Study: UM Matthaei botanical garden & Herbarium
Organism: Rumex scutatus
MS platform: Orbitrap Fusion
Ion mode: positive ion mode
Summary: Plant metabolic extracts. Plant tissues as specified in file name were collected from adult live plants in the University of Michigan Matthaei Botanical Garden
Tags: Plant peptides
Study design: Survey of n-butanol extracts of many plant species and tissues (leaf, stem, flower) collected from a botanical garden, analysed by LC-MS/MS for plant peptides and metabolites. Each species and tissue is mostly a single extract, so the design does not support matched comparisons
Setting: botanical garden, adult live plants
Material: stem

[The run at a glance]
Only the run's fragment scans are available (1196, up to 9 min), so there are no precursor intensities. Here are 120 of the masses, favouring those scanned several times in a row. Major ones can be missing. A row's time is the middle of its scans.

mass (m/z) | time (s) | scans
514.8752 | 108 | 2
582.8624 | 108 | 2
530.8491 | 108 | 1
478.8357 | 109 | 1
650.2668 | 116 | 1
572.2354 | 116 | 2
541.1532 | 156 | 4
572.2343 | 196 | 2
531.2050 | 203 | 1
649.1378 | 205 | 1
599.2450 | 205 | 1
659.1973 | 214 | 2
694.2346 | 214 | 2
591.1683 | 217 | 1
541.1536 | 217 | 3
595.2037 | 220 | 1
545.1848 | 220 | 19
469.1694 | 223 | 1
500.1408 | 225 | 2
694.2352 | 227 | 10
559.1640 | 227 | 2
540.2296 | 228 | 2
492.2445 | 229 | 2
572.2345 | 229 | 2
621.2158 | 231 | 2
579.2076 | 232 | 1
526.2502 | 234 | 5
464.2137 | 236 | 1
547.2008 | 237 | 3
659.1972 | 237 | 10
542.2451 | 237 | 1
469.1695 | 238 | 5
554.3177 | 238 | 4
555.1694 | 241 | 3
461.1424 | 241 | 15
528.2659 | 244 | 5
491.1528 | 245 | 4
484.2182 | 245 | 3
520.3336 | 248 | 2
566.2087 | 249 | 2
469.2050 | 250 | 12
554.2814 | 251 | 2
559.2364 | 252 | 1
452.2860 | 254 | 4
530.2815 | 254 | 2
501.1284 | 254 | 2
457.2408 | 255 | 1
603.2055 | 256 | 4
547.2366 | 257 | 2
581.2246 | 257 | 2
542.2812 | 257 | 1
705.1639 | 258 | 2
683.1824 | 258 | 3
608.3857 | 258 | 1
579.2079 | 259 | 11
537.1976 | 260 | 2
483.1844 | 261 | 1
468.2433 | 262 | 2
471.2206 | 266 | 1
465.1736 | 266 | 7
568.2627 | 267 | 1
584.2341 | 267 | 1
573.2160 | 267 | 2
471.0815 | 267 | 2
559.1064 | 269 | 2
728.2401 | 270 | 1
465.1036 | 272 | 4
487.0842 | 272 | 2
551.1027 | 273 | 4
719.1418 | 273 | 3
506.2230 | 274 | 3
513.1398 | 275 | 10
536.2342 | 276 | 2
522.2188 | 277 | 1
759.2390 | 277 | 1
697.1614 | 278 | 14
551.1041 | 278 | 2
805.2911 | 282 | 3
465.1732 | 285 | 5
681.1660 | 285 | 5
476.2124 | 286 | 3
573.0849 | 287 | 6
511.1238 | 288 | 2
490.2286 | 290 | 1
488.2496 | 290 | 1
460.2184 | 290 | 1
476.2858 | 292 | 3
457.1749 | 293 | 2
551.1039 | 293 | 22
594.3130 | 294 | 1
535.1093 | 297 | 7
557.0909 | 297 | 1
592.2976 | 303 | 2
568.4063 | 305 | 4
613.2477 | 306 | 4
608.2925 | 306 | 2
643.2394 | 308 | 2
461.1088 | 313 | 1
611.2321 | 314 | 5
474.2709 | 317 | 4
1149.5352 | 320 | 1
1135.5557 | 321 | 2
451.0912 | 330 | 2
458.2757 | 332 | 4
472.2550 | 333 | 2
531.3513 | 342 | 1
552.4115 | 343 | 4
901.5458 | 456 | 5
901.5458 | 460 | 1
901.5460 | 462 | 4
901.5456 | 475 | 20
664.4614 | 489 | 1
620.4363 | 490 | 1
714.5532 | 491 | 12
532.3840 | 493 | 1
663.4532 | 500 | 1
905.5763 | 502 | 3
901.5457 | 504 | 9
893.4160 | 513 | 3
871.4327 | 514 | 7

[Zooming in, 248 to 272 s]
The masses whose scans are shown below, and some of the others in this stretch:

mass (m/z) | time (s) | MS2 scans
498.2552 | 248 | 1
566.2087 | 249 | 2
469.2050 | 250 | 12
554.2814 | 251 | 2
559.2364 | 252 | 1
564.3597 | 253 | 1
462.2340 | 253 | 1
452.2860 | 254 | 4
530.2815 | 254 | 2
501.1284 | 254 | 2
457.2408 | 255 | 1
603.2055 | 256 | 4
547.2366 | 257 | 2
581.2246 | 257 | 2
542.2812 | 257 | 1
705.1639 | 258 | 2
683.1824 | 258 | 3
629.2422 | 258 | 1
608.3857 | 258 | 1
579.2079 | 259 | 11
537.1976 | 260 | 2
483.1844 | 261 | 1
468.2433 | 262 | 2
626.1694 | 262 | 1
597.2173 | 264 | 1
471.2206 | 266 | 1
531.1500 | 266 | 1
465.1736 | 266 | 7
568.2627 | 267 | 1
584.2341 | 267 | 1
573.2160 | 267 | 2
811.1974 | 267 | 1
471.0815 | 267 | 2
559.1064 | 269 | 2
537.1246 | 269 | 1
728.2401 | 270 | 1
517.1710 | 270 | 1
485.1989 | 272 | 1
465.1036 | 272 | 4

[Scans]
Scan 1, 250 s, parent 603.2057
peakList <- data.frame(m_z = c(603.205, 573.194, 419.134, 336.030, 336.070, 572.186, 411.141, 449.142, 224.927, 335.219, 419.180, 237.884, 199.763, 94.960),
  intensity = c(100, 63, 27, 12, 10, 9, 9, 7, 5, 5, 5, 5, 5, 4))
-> Best ion formula, uncertain: C28H36NaO13+.
Peaks: m/z 336.070 C12H16O11+•; m/z 411.141 C21H24NaO7+; m/z 572.186 C27H33NaO12+•; m/z 573.194 C27H34NaO12+ (loss of CH2O); m/z 603.205 precursor

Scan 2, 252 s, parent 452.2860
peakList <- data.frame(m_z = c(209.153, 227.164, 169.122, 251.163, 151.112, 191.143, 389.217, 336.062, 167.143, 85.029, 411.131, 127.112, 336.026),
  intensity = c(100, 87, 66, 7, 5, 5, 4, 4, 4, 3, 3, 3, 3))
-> Best ion formula, uncertain: C21H42NO9+.
Peaks: m/z 151.112 C10H15O+; m/z 169.122 C10H17O2+; m/z 191.143 C13H19O+; m/z 209.153 C13H21O2+; m/z 227.164 C13H23O3+; m/z 389.217 C19H33O8+

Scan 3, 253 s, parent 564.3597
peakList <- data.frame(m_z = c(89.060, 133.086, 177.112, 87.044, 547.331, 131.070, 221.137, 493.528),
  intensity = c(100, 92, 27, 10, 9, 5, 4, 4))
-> [M+NH4]+, C24H50O13, OCCOCCOCCOCCOCCOCCOCCOCCOCCOCCOCCOCCO, dodecaethylene glycol [level 2] Regioisomers cannot be ruled out by MS2.
Peaks: m/z 87.044 C4H7O2+; m/z 89.060 C4H9O2+; m/z 131.070 C6H11O3+; m/z 133.086 C6H13O3+; m/z 177.112 C8H17O4+; m/z 547.331 C24H51O13+ (loss of NH3)

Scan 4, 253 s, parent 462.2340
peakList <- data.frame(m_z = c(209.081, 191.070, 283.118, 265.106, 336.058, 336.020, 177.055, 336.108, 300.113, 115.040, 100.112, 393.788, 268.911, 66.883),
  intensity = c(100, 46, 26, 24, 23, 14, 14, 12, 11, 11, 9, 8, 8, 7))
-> C21H36NO10+; most likely C21H32O10 as [M+NH4]+. No structure assigned.
Peaks: m/z 115.040 C5H7O3+; m/z 177.055 C10H9O3+; m/z 191.070 C11H11O3+; m/z 209.081 C11H13O4+; m/z 283.118 C14H19O6+
Ranked candidates for C21H32O10 [M+NH4]+: CCCCOC1C=C(C)C2C(OC3OC(CO)C(O)C(O)C3O)OC=C(C(=O)OC)C12: 12%; something else: 88%

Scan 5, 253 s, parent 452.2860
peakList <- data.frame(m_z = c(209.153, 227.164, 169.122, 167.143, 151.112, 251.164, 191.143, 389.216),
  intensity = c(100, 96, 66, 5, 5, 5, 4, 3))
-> Best ion formula, uncertain: C21H42NO9+.
Peaks: m/z 151.112 C10H15O+; m/z 167.143 C11H19O+; m/z 169.122 C10H17O2+; m/z 209.153 C13H21O2+; m/z 227.164 C13H23O3+

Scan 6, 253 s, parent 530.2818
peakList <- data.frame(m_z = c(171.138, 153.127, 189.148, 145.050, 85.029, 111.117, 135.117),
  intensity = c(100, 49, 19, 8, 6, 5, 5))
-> C22H44NO13+; most likely C22H40O13 as [M+NH4]+. No structure assigned.
Peaks: m/z 85.029 C4H5O2+; m/z 111.117 C8H15+; m/z 135.117 C10H15+; m/z 145.050 C6H9O4+; m/z 153.127 C10H17O+; m/z 171.138 C10H19O2+; m/z 189.148 C10H21O3+

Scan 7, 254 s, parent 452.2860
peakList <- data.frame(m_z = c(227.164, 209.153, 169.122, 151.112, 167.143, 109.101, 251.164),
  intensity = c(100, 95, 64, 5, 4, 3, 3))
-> Best ion formula, uncertain: C21H42NO9+.
Peaks: m/z 151.112 C10H15O+; m/z 167.143 C11H19O+; m/z 169.122 C10H17O2+; m/z 209.153 C13H21O2+; m/z 227.164 C13H23O3+

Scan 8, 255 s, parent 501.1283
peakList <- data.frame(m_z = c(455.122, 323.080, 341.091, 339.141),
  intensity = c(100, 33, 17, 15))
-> Candidate ion formulas, none certain: C19H25N4O10S+, score 0.39. Neutral losses: CH2O2 to 455.122.

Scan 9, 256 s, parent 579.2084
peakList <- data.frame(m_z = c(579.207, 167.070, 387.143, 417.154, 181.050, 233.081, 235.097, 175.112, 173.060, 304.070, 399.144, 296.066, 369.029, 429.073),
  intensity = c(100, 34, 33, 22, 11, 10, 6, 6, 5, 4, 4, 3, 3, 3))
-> Composition C28H35O13+; not identified further. Likely class: Lignan glycosides.
Peaks: m/z 167.070 C9H11O3+; m/z 173.060 C11H9O2+; m/z 175.112 C12H15O+; m/z 181.050 C9H9O4+; m/z 233.081 C13H13O4+; m/z 235.097 C13H15O4+; m/z 387.143 C21H23O7+; m/z 399.144 C22H23O7+; m/z 417.154 C22H25O8+; m/z 579.207 precursor
Ranked candidates for C28H36O14 [M+H-H2O]+: COc1cc(C2OCC3(OC4OC(CO)C(O)C(O)C4O)C(c4cc(OC)c(O)c(OC)c4)OCC23)cc(OC)c1O: 15%; something else: 85%

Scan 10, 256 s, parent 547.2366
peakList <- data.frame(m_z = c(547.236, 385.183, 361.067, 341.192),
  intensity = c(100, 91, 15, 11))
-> Best ion formula, uncertain: C23H40NaO13+.
Peaks: m/z 341.192 C16H30NaO6+; m/z 385.183 C17H30NaO8+; m/z 547.236 precursor

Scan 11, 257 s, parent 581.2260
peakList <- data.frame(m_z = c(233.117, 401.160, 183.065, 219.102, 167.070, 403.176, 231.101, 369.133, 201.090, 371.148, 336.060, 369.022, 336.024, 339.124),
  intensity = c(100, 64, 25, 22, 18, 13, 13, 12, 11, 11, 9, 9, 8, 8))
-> Composition C28H37O13+; not identified further.
Peaks: m/z 167.070 C9H11O3+; m/z 183.065 C9H11O4+; m/z 201.090 C13H13O2+; m/z 219.102 C13H15O3+; m/z 231.101 C14H15O3+; m/z 233.117 C14H17O3+; m/z 339.124 C20H19O5+; m/z 369.133 C21H21O6+; m/z 371.148 C21H23O6+; m/z 401.160 C22H25O7+; m/z 403.176 C22H27O7+

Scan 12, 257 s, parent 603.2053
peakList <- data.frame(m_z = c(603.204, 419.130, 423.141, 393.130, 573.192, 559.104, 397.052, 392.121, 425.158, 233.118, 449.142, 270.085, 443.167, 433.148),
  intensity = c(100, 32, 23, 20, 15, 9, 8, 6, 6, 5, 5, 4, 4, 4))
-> C28H36NaO13+; most likely C28H36O13 as [M+Na]+. No structure assigned.
Peaks: m/z 233.118 C14H17O3+; m/z 270.085 C14H15NaO4+•; m/z 392.121 C21H21NaO6+•; m/z 393.130 C21H22NaO6+; m/z 397.052 C18H14NaO9+; m/z 419.130 C19H24NaO9+; m/z 423.141 C22H24NaO7+; m/z 443.167 C22H28NaO8+; m/z 573.192 C27H34NaO12+ (loss of CH2O); m/z 603.204 precursor

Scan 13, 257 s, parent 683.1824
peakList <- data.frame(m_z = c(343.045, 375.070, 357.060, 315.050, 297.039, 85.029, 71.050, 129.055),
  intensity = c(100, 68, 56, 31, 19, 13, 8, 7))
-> C30H35O18+; most likely C30H34O18 as [M+H]+. No structure assigned.
Peaks: m/z 71.050 C4H7O+; m/z 85.029 C4H5O2+; m/z 129.055 C6H9O3+; m/z 297.039 C16H9O6+; m/z 315.050 C16H11O7+; m/z 343.045 C17H11O8+; m/z 357.060 C18H13O8+; m/z 375.070 C18H15O9+

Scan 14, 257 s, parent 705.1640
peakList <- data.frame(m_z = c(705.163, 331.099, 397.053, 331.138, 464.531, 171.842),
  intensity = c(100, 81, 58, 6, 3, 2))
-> Appears at about the same time as scan 13, and the two masses fit one molecule, C30H34O18, as [M+H]+ there and [M+Na]+ here. So this ion is probably C30H34NaO18+.
Peaks: m/z 331.099 C12H20NaO9+; m/z 397.053 C18H14NaO9+; m/z 705.163 precursor
Ranked candidates for C30H34O18 [M+Na]+: COc1ccc(-c2oc3cc(OCC(=O)O)cc(O)c3c(=O)c2OC2OC(COC3OC(C)C(O)C(O)C3O)C(O)C(O)C2O)cc1O: 42%; something else: 58%

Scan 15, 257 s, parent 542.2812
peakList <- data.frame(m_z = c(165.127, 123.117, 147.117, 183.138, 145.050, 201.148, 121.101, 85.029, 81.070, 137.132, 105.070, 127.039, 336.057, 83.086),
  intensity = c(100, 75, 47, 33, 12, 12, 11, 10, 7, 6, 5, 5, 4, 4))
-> C23H44NO13+; most likely C23H40O13 as [M+NH4]+. No structure assigned.
Peaks: m/z 81.070 C6H9+; m/z 83.086 C6H11+; m/z 85.029 C4H5O2+; m/z 105.070 C8H9+; m/z 121.101 C9H13+; m/z 123.117 C9H15+; m/z 127.039 C6H7O3+; m/z 137.132 C10H17+; m/z 145.050 C6H9O4+; m/z 147.117 C11H15+; m/z 165.127 C11H17O+; m/z 183.138 C11H19O2+; m/z 201.148 C11H21O3+

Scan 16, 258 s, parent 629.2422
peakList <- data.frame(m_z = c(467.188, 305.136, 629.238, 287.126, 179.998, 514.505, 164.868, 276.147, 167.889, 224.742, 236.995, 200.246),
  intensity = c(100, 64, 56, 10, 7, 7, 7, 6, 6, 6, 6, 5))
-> Best ion formula, uncertain: C27H42NaO15+.
Peaks: m/z 287.126 C15H20NaO4+; m/z 305.136 C15H22NaO5+; m/z 467.188 C21H32NaO10+; m/z 629.238 precursor

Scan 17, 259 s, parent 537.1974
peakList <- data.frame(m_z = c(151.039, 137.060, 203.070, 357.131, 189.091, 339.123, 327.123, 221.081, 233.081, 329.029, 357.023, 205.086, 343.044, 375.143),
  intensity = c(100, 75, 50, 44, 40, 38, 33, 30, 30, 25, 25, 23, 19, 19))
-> C26H33O12+; most likely C26H32O12 as [M+H]+. No structure assigned.
Peaks: m/z 137.060 C8H9O2+; m/z 151.039 C8H7O3+; m/z 189.091 C12H13O2+; m/z 203.070 C12H11O3+; m/z 205.086 C12H13O3+; m/z 221.081 C12H13O4+; m/z 233.081 C13H13O4+; m/z 327.123 C19H19O5+; m/z 339.123 C20H19O5+; m/z 375.143 C20H23O7+
Ranked candidates for C26H32O12 [M+H]+: 1-Hydroxypinoresinol 1-O-glucoside, COc1cc(C2OCC3(OC4OC(CO)C(O)C(O)C4O)C(c4ccc(O)c(OC)c4)OCC23)ccc1O: 22%; COc1cc(C2OCC(C(=O)c3ccc(OC4OC(CO)C(O)C(O)C4O)c(OC)c3)C2CO)ccc1O: 7%; something else: 71%

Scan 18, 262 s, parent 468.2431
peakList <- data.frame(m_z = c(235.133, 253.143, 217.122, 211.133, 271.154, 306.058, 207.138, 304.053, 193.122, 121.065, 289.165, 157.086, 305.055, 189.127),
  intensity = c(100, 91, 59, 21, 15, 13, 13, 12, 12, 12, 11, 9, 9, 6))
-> C20H38NO11+; most likely C20H34O11 as [M+NH4]+. No structure assigned.
Peaks: m/z 121.065 C8H9O+; m/z 157.086 C8H13O3+; m/z 193.122 C12H17O2+; m/z 207.138 C13H19O2+; m/z 211.133 C12H19O3+; m/z 217.122 C14H17O2+; m/z 235.133 C14H19O3+; m/z 253.143 C14H21O4+; m/z 271.154 C14H23O5+; m/z 289.165 C14H25O6+

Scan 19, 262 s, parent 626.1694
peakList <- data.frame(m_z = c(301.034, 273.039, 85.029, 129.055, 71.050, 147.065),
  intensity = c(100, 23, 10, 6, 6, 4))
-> C27H32NO16+; most likely C27H28O16 as [M+NH4]+. No structure assigned.
Peaks: m/z 71.050 C4H7O+; m/z 85.029 C4H5O2+; m/z 129.055 C6H9O3+; m/z 273.039 C14H9O6+; m/z 301.034 C15H9O7+

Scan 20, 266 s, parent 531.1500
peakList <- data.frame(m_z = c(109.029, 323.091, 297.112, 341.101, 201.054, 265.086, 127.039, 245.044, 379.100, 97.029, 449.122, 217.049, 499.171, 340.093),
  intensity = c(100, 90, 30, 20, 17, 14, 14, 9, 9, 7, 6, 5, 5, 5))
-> C26H27O12+; most likely C26H26O12 as [M+H]+. No structure assigned.
Peaks: m/z 97.029 C5H5O2+; m/z 109.029 C6H5O2+; m/z 127.039 C6H7O3+; m/z 201.054 C12H9O3+; m/z 217.049 C12H9O4+; m/z 245.044 C13H9O5+; m/z 265.086 C17H13O3+; m/z 297.112 C18H17O4+; m/z 323.091 C19H15O5+; m/z 341.101 C19H17O6+; m/z 449.122 C25H21O8+

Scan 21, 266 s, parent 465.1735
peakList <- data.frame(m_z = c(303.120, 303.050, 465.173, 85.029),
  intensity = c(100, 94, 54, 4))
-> C21H30NaO10+; most likely C21H30O10 as [M+Na]+. No structure assigned.
Peaks: m/z 85.029 C4H5O2+; m/z 303.120 C15H20NaO5+; m/z 465.173 precursor

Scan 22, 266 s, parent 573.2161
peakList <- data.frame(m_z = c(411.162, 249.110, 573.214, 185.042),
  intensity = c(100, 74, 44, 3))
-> Composition C24H38NaO14+; not identified further.
Peaks: m/z 249.110 C12H18NaO4+; m/z 411.162 C18H28NaO9+; m/z 573.214 precursor

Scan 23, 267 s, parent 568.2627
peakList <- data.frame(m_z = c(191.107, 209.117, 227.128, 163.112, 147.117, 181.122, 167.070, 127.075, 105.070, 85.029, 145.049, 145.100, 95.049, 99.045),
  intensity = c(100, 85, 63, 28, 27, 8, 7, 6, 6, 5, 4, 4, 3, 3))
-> C24H42NO14+; most likely C24H38O14 as [M+NH4]+. No structure assigned.
Peaks: m/z 85.029 C4H5O2+; m/z 105.070 C8H9+; m/z 127.075 C7H11O2+; m/z 145.049 C6H9O4+; m/z 147.117 C11H15+; m/z 163.112 C11H15O+; m/z 167.070 C9H11O3+; m/z 181.122 C11H17O2+; m/z 191.107 C12H15O2+; m/z 209.117 C12H17O3+; m/z 227.128 C12H19O4+

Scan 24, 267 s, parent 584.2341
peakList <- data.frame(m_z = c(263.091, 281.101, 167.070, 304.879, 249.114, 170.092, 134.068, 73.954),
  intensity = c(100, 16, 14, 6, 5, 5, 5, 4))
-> C27H38NO13+; most likely C27H34O13 as [M+NH4]+. No structure assigned.
Peaks: m/z 167.070 C9H11O3+; m/z 263.091 C14H15O5+; m/z 281.101 C14H17O6+
Ranked candidates for C27H34O13 [M+NH4]+: COc1cc(C(=O)C2COC(c3cc(OC)c(O)c(OC)c3)C2COC2OCC(O)C(O)C2O)cc(OC)c1O: 14%; something else: 86%

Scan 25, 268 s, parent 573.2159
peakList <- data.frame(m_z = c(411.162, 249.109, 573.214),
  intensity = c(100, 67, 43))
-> Appears at about the same time as scan 23, and the two masses fit one molecule, C24H38O14, as [M+NH4]+ there and [M+Na]+ here. So this ion is probably C24H38NaO14+.
Peaks: m/z 249.109 C12H18NaO4+; m/z 411.162 C18H28NaO9+; m/z 573.214 precursor

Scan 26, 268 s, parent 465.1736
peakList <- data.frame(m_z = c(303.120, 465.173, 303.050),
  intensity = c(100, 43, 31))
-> C21H30NaO10+; most likely C21H30O10 as [M+Na]+. No structure assigned.
Peaks: m/z 303.120 C15H20NaO5+; m/z 465.173 precursor

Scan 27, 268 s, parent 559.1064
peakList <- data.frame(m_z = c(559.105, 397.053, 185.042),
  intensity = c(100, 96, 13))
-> Composition C24H24NaO14+; not identified further.
Peaks: m/z 185.042 C6H10NaO5+; m/z 397.053 C18H14NaO9+; m/z 559.105 precursor

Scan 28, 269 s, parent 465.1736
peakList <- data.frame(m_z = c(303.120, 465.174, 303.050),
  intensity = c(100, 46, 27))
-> C21H30NaO10+; most likely C21H30O10 as [M+Na]+. No structure assigned.
Peaks: m/z 303.120 C15H20NaO5+; m/z 465.174 precursor

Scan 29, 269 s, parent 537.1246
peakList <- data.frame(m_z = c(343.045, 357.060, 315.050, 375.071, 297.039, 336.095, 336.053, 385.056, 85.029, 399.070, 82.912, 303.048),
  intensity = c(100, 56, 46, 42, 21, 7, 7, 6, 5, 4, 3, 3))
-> C24H25O14+; most likely C24H24O14 as [M+H]+. No structure assigned.
Peaks: m/z 85.029 C4H5O2+; m/z 297.039 C16H9O6+; m/z 315.050 C16H11O7+; m/z 343.045 C17H11O8+; m/z 357.060 C18H13O8+; m/z 375.071 C18H15O9+; m/z 385.056 C19H13O9+

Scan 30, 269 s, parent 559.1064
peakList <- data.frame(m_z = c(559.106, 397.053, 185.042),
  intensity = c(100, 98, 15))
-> Comes out with scan 29, and the two masses fit one molecule, C24H24O14, as [M+H]+ there and [M+Na]+ here. So this ion is probably C24H24NaO14+.
Peaks: m/z 185.042 C6H10NaO5+; m/z 397.053 C18H14NaO9+; m/z 559.106 precursor
Ranked candidates for C24H24O14 [M+Na]+: O=C(O)CC(=O)Oc1c(C2C=CC(O)=CC2)oc2cc(OC3OC(CO)C(O)C(O)C3O)cc(O)c2c1=O: 7%; COc1c(-c2ccc(O)c(O)c2)oc2cc(OC3OC(CO)C(O)C(O)C3O)cc(OCC(=O)O)c2c1=O: 3%; something else: 90%

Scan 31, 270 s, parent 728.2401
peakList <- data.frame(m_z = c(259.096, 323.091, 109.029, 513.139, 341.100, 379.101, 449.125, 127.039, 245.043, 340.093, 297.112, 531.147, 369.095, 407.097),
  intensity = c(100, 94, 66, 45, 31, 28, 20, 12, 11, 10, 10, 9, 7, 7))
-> C32H42NO18+; most likely C32H38O18 as [M+NH4]+. No structure assigned.
Peaks: m/z 109.029 C6H5O2+; m/z 127.039 C6H7O3+; m/z 259.096 C15H15O4+; m/z 297.112 C18H17O4+; m/z 323.091 C19H15O5+; m/z 340.093 C19H16O6+•; m/z 369.095 C20H17O7+; m/z 379.101 C18H19O9+; m/z 407.097 C19H19O10+

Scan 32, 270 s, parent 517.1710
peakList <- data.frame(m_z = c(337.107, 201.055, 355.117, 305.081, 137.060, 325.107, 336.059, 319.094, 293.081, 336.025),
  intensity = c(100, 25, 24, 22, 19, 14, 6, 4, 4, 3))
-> Composition C26H29O11+; not identified further. Likely class: 2-arylbenzofuran flavonoids.
Peaks: m/z 137.060 C8H9O2+; m/z 201.055 C12H9O3+; m/z 305.081 C19H13O4+; m/z 325.107 C19H17O5+; m/z 337.107 C20H17O5+; m/z 355.117 C20H19O6+

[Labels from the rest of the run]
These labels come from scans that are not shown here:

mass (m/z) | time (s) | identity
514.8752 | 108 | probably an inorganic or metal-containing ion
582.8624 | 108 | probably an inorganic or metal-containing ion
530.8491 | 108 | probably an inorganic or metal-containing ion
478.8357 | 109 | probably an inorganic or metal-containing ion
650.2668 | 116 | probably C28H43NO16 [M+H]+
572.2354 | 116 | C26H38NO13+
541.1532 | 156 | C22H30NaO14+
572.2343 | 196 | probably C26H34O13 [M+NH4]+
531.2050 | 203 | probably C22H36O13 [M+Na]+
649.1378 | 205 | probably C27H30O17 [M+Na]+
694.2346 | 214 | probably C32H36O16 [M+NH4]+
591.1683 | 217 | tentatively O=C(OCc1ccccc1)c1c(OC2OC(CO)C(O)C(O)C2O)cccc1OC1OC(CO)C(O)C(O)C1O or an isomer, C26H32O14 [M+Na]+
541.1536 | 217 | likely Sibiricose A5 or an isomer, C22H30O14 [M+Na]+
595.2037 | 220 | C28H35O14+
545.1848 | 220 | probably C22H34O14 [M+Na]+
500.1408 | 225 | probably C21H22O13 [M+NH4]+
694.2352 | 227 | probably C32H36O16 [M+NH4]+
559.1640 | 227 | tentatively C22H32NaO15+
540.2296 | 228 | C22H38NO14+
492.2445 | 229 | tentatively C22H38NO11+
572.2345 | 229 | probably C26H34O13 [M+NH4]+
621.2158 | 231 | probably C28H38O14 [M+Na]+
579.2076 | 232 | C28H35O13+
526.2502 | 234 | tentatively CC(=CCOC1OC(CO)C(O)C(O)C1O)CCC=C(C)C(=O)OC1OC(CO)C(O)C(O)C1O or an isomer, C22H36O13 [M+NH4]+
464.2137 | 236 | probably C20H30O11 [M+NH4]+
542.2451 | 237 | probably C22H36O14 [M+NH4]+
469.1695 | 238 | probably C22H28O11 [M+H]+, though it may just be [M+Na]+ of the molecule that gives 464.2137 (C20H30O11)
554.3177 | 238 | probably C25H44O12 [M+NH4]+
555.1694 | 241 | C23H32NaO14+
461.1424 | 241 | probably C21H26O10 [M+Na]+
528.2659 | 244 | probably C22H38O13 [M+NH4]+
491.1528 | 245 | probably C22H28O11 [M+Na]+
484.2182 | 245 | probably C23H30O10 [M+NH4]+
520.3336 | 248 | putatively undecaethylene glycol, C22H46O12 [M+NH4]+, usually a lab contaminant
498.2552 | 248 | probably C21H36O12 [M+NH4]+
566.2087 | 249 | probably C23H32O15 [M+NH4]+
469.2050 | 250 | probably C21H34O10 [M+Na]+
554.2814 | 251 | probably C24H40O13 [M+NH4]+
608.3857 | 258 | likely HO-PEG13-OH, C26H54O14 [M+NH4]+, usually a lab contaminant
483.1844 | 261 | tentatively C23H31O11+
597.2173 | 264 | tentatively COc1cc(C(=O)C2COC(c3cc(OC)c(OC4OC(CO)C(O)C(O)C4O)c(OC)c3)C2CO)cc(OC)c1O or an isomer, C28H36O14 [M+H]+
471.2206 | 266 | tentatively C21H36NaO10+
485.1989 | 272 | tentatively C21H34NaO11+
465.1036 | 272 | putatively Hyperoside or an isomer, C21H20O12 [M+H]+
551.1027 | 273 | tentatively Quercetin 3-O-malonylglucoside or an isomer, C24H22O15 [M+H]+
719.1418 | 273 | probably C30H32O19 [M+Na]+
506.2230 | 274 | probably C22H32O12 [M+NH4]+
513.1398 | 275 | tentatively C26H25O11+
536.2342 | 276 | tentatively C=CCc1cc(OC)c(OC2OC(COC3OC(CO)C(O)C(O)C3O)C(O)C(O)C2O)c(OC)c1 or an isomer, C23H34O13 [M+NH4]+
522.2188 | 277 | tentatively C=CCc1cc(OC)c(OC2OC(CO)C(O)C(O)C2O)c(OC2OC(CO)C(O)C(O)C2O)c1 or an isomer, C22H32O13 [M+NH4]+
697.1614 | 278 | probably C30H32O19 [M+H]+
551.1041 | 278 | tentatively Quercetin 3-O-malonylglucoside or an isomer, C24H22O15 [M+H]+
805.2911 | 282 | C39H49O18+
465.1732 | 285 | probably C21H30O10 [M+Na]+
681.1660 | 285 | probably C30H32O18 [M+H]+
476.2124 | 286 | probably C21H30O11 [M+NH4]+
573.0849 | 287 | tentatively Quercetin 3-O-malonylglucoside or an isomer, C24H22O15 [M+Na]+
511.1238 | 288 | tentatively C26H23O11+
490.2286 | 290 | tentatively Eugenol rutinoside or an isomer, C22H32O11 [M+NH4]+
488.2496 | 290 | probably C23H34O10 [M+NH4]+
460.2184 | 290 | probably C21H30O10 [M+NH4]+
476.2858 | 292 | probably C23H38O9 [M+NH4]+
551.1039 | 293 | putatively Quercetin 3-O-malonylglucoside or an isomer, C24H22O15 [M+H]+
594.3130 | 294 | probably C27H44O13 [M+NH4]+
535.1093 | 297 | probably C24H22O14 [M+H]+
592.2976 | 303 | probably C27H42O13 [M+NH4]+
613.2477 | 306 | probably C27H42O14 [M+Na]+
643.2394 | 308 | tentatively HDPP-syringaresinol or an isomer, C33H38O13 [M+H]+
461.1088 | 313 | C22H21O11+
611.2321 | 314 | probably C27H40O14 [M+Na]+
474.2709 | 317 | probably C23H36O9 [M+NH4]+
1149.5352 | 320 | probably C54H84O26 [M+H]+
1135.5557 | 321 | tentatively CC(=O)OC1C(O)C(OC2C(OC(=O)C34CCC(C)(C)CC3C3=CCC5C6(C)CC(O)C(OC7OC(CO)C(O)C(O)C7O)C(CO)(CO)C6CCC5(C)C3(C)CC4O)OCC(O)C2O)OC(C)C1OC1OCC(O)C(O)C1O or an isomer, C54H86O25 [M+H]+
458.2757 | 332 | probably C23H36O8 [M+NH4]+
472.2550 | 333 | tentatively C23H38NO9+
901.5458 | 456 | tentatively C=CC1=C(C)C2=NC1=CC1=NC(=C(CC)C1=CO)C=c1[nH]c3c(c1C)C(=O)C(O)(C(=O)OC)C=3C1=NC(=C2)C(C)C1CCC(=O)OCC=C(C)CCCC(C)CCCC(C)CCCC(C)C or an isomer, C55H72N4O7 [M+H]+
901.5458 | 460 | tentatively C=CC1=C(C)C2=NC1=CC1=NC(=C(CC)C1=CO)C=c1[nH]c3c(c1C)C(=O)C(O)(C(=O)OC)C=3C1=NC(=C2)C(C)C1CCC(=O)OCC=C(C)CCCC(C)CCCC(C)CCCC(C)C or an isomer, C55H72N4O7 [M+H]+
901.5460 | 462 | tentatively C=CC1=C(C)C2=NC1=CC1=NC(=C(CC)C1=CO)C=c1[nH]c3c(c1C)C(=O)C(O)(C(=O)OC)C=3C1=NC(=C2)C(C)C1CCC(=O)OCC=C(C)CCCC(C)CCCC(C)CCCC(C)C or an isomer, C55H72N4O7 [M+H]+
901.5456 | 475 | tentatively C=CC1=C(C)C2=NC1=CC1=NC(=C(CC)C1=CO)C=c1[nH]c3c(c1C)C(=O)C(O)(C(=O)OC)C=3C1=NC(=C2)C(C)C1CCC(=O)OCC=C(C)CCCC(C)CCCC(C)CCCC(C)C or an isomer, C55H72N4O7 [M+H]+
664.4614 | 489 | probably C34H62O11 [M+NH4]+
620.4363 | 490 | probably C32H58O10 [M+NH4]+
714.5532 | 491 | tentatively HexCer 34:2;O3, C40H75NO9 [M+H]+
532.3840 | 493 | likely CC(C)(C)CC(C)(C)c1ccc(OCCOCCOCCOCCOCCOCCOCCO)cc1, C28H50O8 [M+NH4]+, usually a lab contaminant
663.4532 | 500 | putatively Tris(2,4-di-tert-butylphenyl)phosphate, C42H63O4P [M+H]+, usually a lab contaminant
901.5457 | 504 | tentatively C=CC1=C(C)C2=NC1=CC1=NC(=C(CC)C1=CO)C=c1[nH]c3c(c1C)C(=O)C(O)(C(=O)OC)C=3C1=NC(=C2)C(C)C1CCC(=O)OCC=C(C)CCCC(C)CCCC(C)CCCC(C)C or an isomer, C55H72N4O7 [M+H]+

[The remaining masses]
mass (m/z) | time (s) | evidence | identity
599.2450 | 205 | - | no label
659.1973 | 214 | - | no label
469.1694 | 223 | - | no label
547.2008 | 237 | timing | probably [M+Na]+ of the molecule that gives 542.2451 (C22H36O14)
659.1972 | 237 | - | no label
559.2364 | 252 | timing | probably [M+Na]+ of the molecule that gives 554.2814 (C24H40O13)
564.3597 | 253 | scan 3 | putatively dodecaethylene glycol, C24H50O13 [M+NH4]+, usually a lab contaminant
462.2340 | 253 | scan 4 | probably C21H32O10 [M+NH4]+
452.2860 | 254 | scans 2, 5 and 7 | tentatively C21H42NO9+
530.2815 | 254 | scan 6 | probably C22H40O13 [M+NH4]+
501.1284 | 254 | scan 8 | no label
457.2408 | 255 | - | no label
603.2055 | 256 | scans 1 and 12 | probably C28H36O13 [M+Na]+
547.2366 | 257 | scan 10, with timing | probably [M+Na]+ of the molecule that gives 542.2812 (C23H40O13)
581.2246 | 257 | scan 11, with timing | probably [M+H]+ of the molecule that gives 603.2055 (C28H36O13)
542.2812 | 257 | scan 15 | probably C23H40O13 [M+NH4]+
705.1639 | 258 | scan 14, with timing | probably [M+Na]+ of the molecule that gives 683.1824 (C30H34O18)
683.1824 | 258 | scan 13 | probably C30H34O18 [M+H]+
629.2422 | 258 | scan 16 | tentatively C27H42NaO15+
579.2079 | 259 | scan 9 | C28H35O13+
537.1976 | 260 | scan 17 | probably C26H32O12 [M+H]+
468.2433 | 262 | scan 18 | probably C20H34O11 [M+NH4]+
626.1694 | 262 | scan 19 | probably C27H28O16 [M+NH4]+
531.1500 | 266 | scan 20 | probably C26H26O12 [M+H]+
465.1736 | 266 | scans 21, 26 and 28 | probably C21H30O10 [M+Na]+
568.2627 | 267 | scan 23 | probably C24H38O14 [M+NH4]+
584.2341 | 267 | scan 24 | probably C27H34O13 [M+NH4]+
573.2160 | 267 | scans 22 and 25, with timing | probably [M+Na]+ of the molecule that gives 568.2627 (C24H38O14)
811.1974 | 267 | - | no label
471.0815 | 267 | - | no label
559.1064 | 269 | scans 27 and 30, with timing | probably [M+Na]+ of the molecule that gives 537.1246 (C24H24O14)
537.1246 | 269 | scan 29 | probably C24H24O14 [M+H]+
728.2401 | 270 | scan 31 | probably C32H38O18 [M+NH4]+
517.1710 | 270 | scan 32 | C26H29O11+
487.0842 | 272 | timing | probably [M+Na]+ of the molecule that gives 465.1036 (putatively Hyperoside or an isomer)
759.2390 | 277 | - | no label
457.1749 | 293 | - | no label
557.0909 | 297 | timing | probably [M+Na]+ of the molecule that gives 535.1093 (C24H22O14)
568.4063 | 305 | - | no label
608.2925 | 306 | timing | probably [M+NH4]+ of the molecule that gives 613.2477 (C27H42O14)
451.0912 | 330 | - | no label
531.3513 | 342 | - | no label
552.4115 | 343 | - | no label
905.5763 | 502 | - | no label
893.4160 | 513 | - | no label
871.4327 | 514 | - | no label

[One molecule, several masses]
- At 237 s, 2 masses probably come from one molecule, C22H36O14: 542.2451 [M+NH4]+ and 547.2008 [M+Na]+.
- At 251 s, 2 masses probably come from one molecule, C24H40O13: 554.2814 [M+NH4]+ and 559.2364 [M+Na]+.
- At 256 s, 2 masses probably come from one molecule, C28H36O13: 603.2055 [M+Na]+ and 581.2246 [M+H]+.
- At 257 s, 2 masses probably come from one molecule, C23H40O13: 542.2812 [M+NH4]+ and 547.2366 [M+Na]+.
- At 258 s, 2 masses probably come from one molecule, C30H34O18: 683.1824 [M+H]+ and 705.1639 [M+Na]+.
- At 267 s, 2 masses probably come from one molecule, C24H38O14: 568.2627 [M+NH4]+ and 573.2160 [M+Na]+.
- At 269 s, 2 masses probably come from one molecule, C24H24O14: 537.1246 [M+H]+ and 559.1064 [M+Na]+.
- At 272 s, 2 masses probably come from one molecule, putatively Hyperoside or an isomer (C21H20O12): 465.1036 [M+H]+ and 487.0842 [M+Na]+.
- At 297 s, 2 masses probably come from one molecule, C24H22O14: 535.1093 [M+H]+ and 557.0909 [M+Na]+.
- At 306 s, 2 masses probably come from one molecule, C27H42O14: 613.2477 [M+Na]+ and 608.2925 [M+NH4]+.